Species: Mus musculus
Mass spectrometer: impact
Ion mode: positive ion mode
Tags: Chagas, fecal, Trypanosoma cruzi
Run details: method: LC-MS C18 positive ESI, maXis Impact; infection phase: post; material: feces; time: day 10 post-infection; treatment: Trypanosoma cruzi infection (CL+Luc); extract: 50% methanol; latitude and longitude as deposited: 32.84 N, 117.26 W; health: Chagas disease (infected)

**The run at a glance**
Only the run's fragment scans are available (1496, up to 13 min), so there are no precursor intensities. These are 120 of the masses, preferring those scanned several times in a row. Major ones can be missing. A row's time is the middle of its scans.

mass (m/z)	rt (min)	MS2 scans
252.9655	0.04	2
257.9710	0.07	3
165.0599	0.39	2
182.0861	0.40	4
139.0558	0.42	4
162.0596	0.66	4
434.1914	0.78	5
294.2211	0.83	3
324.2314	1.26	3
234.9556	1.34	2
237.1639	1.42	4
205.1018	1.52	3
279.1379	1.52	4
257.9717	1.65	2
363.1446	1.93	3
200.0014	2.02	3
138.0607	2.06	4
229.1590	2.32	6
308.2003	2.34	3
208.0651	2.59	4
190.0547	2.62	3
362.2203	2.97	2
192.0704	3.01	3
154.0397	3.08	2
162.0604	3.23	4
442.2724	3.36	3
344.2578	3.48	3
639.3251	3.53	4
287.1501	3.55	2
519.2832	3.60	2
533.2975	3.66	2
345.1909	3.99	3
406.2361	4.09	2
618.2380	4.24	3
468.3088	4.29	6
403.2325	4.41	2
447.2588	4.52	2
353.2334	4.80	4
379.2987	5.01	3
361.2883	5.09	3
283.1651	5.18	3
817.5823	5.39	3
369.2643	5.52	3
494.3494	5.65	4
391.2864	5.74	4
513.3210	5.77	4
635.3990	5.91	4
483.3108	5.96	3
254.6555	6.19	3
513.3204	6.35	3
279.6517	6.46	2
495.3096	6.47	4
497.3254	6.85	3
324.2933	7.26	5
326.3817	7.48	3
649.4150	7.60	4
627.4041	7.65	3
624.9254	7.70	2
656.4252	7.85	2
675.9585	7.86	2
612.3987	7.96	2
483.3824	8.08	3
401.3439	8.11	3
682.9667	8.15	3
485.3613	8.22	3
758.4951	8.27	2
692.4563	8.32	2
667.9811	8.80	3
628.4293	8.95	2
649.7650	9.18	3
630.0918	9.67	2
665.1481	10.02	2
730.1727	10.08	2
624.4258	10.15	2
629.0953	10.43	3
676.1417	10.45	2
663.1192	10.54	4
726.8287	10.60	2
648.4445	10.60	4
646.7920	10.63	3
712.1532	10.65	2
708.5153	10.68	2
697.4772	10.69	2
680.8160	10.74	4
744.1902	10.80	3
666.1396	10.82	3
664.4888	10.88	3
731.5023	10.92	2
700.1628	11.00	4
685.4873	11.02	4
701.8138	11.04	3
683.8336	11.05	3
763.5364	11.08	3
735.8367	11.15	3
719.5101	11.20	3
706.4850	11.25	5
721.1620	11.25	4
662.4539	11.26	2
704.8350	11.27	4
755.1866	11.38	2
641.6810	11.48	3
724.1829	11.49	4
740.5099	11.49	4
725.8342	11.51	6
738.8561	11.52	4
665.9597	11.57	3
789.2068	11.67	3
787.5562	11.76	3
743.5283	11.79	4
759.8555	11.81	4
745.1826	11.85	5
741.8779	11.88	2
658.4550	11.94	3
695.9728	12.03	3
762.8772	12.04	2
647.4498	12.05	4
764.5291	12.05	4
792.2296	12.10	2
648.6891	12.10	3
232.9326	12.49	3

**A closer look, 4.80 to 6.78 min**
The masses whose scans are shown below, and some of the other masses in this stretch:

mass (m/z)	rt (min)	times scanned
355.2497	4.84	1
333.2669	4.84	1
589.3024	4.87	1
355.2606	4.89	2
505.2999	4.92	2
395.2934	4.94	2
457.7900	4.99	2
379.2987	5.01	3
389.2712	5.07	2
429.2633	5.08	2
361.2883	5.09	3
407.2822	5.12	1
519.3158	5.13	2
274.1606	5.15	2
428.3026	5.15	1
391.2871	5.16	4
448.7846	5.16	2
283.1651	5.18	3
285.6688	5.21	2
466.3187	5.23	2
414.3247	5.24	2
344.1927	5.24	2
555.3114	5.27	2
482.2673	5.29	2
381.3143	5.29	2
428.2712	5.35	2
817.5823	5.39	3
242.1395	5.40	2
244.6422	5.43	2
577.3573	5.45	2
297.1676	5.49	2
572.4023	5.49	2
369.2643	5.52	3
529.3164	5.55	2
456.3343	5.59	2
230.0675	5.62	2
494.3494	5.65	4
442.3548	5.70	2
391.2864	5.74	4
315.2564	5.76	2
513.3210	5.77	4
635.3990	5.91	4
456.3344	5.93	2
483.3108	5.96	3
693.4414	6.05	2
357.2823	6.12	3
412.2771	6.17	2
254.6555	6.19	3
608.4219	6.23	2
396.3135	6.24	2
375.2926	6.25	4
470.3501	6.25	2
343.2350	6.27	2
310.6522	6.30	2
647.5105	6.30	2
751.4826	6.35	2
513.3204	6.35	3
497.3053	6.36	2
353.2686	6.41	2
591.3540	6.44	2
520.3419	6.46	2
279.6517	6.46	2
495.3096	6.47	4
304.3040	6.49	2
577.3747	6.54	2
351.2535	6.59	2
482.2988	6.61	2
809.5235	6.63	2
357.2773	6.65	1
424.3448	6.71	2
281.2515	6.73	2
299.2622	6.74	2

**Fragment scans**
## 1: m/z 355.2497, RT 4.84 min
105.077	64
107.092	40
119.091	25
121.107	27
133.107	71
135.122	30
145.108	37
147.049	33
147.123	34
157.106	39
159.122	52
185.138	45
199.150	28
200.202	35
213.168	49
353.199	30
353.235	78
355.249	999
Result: Tentative composition C20H35O5+. A better scan would help confirm this.

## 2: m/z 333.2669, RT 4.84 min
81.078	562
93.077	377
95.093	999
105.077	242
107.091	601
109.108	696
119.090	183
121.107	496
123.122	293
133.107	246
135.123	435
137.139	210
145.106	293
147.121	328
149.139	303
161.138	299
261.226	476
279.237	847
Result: C18H37O5+; most likely C18H36O5 as [M+H]+. No structure assigned. Some main peaks are unassigned, so the spectrum may be mixed.

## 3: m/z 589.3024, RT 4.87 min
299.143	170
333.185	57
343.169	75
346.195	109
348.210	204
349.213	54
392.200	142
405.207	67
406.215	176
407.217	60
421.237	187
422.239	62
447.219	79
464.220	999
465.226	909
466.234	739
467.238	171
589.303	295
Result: C33H41N4O6+; most likely C33H40N4O6 as [M+H]+. No structure assigned.
Chance of each structure for C33H40N4O6 [M+H]+:
  CC=C1C(=CC2=NC(=Cc3[nH]c(CC4NC(=O)C(CC)=C4C)c(C)c3CCC(=O)O)C(CCC(=O)O)=C2C)NC(=O)C1C (in silico), p=0.13
  none of these, p=0.87
Peak assignments:
  346.195: C22H24N3O+
  348.210: C22H26N3O+
  406.215: C24H28N3O3+
  447.219: C28H31O5+
  464.220: C26H30N3O5+
  465.226: C28H33O6+
  466.234: C26H32N3O5+
  589.303: C33H41N4O6+ (precursor)

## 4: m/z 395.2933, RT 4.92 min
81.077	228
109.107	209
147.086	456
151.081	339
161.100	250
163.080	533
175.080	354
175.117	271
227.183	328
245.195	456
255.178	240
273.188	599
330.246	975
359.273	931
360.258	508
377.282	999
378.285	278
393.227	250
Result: Ion formula C22H39N2O4+; adduct and structure open. A better scan would help confirm this. Some main peaks are unassigned, so the spectrum may be mixed.

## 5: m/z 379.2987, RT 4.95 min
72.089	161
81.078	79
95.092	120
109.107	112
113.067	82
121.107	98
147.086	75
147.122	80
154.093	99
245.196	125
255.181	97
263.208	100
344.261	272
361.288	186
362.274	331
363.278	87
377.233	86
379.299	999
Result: Tentative composition C22H39N2O3+. A better scan would help confirm this.

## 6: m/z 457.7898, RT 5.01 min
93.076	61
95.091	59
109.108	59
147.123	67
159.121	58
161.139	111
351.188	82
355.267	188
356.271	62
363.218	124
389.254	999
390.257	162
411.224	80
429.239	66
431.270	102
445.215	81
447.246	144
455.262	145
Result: Fragments with one fitting formula: 161.139 C6H17N4O+. No formula scored well. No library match.

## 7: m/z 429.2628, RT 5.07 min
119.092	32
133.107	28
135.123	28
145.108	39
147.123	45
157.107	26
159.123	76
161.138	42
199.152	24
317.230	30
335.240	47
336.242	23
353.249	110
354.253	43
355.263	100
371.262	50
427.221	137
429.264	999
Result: C24H38NaO5+; most likely C24H38O5 as [M+Na]+. No structure assigned.

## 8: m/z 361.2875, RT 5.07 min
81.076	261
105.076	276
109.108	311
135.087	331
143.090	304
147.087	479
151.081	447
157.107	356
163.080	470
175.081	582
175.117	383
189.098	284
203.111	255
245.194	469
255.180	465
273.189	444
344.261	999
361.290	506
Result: Tentative composition C22H37N2O2+. Some main peaks are unassigned, so the spectrum may be mixed.

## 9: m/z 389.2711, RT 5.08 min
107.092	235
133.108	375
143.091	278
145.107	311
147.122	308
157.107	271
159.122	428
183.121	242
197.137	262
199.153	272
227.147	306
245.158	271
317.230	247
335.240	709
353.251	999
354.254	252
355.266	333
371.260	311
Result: C24H37O4+; most likely C24H36O4 as [M+H]+. No structure assigned. Some main peaks are unassigned, so the spectrum may be mixed.

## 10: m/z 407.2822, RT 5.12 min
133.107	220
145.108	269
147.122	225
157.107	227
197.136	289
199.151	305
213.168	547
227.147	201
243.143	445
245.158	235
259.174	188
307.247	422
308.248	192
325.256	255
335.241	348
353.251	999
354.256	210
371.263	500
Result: Comes out with scan 7, and together they fit one molecule, C24H38O5, as [M+Na]+ there and [M+H]+ here. That would make the ion C24H39O5+.

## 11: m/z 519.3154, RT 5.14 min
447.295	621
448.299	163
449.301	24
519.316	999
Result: C24H48NaO10+; most likely C24H48O10 as [M+Na]+. No structure assigned.
Chance of each structure for C24H48O10 [M+Na]+:
  CC(O)COC(C)COC(C)COC(C)COC(C)COC(C)COC(C)COCCC(=O)O, p=0.22
  CC(O)COC(C)COC(C)COC(C)COC(C)COC(C)COC(C)COC(C)C(=O)O (in silico), p=0.04
  CCCCCCCOCCOCCOCCOCCOCCOCCOCCOCCC(=O)O, p=0.03
  CC(CO)OCC(C)OCC(C)OCC(C)OCC(C)OCC(C)OCC(C)OCCC(=O)O (in silico), p=0.03
  none of these, p=0.68

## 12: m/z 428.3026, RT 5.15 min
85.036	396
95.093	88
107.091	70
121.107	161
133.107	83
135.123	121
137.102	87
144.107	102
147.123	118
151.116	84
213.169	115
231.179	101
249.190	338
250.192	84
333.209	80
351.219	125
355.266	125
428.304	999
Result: Tentative composition C23H42NO6+. A better scan would help confirm this.

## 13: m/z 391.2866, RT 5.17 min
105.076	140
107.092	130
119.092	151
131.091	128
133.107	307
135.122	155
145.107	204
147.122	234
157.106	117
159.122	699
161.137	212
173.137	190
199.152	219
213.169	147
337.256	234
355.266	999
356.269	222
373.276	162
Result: Ion formula C24H39O4+; adduct and structure open. A better scan would help confirm this. Some main peaks are unassigned, so the spectrum may be mixed.

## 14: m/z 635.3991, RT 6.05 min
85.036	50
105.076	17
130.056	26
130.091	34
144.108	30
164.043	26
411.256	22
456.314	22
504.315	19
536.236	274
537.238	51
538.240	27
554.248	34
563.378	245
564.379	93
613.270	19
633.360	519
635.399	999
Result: Tentative composition C30H60NaO12+. Another ion of the same compound would help confirm this.

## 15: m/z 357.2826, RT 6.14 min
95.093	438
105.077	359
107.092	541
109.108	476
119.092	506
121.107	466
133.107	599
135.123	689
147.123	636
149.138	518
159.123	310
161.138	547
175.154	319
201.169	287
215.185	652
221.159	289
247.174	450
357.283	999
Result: Tentative composition C24H37O2+. A better scan would help confirm this. Some main peaks are unassigned, so the spectrum may be mixed.

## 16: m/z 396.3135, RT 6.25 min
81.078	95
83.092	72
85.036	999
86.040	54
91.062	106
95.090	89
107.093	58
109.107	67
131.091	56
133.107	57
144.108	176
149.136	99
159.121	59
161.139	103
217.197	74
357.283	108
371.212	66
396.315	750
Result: Ion formula C23H42NO4+; adduct and structure open. A better scan would help confirm this.

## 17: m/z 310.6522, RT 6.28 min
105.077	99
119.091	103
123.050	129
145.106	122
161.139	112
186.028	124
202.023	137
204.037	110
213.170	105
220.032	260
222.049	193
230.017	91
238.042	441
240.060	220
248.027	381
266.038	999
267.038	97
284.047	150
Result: No formula scored well. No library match.

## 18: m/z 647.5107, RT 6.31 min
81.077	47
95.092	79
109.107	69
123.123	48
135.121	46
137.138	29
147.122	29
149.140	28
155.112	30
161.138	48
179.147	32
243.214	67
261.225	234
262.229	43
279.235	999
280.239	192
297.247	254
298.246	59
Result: Tentative composition C36H71O9+.
Peak assignments:
  243.214: C18H27+
  261.225: C18H29O+
  279.235: C18H31O2+
  297.247: C18H33O3+

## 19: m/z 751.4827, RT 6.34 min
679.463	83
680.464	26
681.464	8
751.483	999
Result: Tentative composition C36H72NaO14+. Another ion of the same compound would help confirm this.

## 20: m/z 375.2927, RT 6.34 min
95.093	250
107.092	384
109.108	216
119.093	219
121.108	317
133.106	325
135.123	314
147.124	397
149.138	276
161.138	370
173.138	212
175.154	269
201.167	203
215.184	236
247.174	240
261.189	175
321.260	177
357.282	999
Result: Ion formula C24H39O3+; adduct and structure open. Some main peaks are unassigned, so the spectrum may be mixed.

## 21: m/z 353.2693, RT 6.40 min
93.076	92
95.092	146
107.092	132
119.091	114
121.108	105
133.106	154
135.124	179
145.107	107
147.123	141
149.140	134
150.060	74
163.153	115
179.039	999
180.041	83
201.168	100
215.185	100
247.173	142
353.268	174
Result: Tentative composition C21H37O4+. A better scan would help confirm this. Some main peaks are unassigned, so the spectrum may be mixed.

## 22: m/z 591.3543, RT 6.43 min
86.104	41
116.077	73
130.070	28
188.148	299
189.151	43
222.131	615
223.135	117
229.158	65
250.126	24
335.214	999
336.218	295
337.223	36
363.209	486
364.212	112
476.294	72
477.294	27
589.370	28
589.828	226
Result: Tentative composition C34H47N4O5+.

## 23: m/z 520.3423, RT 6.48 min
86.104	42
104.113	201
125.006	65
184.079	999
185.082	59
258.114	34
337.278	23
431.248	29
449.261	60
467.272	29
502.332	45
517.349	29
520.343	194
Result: Ion formula C26H51NO7P+; adduct and structure open. A better scan would help confirm this. Some main peaks are unassigned, so the spectrum may be mixed.

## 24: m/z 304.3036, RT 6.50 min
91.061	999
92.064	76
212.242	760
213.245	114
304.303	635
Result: Tentative composition C21H38N+. A better scan would help confirm this. Some main peaks are unassigned, so the spectrum may be mixed.

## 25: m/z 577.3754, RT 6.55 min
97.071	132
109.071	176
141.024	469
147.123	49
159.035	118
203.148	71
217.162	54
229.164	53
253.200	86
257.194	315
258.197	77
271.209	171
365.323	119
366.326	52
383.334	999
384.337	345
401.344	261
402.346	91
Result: C33H53O8+; most likely C33H52O8 as [M+H]+. No structure assigned.
Peak assignments:
  217.162: C15H21O+
  257.194: C18H25O+
  271.209: C19H27O+
  365.323: C27H41+
  383.334: C27H43O+
  401.344: C27H45O2+

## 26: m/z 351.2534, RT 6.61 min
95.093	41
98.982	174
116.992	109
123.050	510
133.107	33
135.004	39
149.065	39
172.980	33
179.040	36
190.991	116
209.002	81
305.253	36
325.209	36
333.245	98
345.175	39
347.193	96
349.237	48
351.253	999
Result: Tentative composition C19H36NaO4+. Another ion of the same compound would help confirm this.

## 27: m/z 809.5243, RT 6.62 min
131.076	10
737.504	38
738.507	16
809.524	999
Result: C39H78NaO15+; most likely C39H78O15 as [M+Na]+. No structure assigned. Another ion of the same compound would help confirm this.

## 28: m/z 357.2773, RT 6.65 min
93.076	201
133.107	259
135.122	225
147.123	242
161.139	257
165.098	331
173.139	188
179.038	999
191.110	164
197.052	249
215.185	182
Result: Tentative composition C24H37O2+. A better scan would help confirm this.

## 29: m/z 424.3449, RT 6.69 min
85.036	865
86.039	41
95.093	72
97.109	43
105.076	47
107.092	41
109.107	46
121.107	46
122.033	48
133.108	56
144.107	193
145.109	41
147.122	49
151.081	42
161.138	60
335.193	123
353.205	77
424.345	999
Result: Tentative composition C25H46NO4+. A better scan would help confirm this.

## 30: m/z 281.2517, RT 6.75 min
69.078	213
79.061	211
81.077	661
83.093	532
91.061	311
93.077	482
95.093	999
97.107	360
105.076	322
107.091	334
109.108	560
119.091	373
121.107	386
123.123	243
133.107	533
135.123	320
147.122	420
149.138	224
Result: Ion formula C18H33O2+; adduct and structure open. Some main peaks are unassigned, so the spectrum may be mixed.

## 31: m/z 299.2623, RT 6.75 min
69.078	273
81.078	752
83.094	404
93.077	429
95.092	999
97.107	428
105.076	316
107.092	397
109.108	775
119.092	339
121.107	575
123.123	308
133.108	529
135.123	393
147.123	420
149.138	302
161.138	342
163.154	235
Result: Ion formula C18H35O3+; adduct and structure open. Another ion of the same compound would help confirm this. Some main peaks are unassigned, so the spectrum may be mixed.

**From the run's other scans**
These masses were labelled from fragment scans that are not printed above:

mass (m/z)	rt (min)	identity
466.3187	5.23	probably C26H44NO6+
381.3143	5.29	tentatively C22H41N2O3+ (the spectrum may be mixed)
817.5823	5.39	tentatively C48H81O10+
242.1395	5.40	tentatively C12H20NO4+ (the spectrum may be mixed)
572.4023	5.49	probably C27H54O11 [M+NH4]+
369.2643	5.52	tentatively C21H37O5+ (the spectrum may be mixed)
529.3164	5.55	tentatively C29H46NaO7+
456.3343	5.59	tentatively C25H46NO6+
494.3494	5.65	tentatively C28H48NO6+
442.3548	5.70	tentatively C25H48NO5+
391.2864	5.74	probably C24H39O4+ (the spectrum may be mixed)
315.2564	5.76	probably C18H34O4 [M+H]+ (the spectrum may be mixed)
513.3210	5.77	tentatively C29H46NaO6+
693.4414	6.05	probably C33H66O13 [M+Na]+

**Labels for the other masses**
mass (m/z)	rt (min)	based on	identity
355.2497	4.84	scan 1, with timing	tentatively C20H35O5+, though it may just be [M+Na]+ of the molecule that gives 333.2669 (C18H36O5)
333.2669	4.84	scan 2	probably C18H36O5 [M+H]+ (the spectrum may be mixed)
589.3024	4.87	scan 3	probably C33H40N4O6 [M+H]+
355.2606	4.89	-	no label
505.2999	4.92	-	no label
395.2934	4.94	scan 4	probably C22H39N2O4+ (the spectrum may be mixed)
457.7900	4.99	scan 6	no label
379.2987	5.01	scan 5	tentatively C22H39N2O3+
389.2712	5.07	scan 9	probably C24H36O4 [M+H]+ (the spectrum may be mixed)
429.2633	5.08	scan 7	probably C24H38O5 [M+Na]+
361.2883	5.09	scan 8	tentatively C22H37N2O2+ (the spectrum may be mixed)
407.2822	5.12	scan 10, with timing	probably [M+H]+ of the molecule that gives 429.2633 (C24H38O5)
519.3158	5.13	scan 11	probably C24H48O10 [M+Na]+
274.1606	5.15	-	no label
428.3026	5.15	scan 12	tentatively C23H42NO6+
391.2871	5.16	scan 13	probably C24H39O4+ (the spectrum may be mixed)
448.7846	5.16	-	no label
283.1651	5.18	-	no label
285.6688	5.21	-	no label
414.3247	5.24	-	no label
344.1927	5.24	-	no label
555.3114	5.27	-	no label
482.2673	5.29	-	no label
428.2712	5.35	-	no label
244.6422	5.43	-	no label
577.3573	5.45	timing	probably [M+Na]+ of the molecule that gives 572.4023 (C27H54O11)
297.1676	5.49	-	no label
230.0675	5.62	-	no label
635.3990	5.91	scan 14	tentatively C30H60NaO12+
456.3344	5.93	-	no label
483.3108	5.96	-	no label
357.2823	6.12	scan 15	tentatively C24H37O2+ (the spectrum may be mixed)
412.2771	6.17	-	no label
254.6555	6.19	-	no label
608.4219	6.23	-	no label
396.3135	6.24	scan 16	probably C23H42NO4+
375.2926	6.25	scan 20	probably C24H39O3+ (the spectrum may be mixed)
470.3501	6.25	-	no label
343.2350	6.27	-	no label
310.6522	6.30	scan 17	no label
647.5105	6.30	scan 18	tentatively C36H71O9+
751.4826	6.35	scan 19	tentatively C36H72NaO14+
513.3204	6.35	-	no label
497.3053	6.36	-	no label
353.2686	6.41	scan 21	tentatively C21H37O4+ (the spectrum may be mixed)
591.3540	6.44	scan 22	tentatively C34H47N4O5+
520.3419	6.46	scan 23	probably C26H51NO7P+ (the spectrum may be mixed)
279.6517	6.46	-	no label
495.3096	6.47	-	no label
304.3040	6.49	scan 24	tentatively C21H38N+ (the spectrum may be mixed)
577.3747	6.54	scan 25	probably C33H52O8 [M+H]+
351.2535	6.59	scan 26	tentatively C19H36NaO4+
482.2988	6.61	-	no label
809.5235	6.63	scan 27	probably C39H78O15 [M+Na]+
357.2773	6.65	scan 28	tentatively C24H37O2+
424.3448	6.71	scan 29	tentatively C25H46NO4+
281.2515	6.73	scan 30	probably C18H33O2+ (the spectrum may be mixed)
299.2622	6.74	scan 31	probably C18H35O3+ (the spectrum may be mixed)

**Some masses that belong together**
- At 5.08 min, 2 masses probably come from one molecule, C24H38O5: 429.2633 [M+Na]+ and 407.2822 [M+H]+.
- At 5.49 min, 2 masses probably come from one molecule, C27H54O11: 572.4023 [M+NH4]+ and 577.3573 [M+Na]+.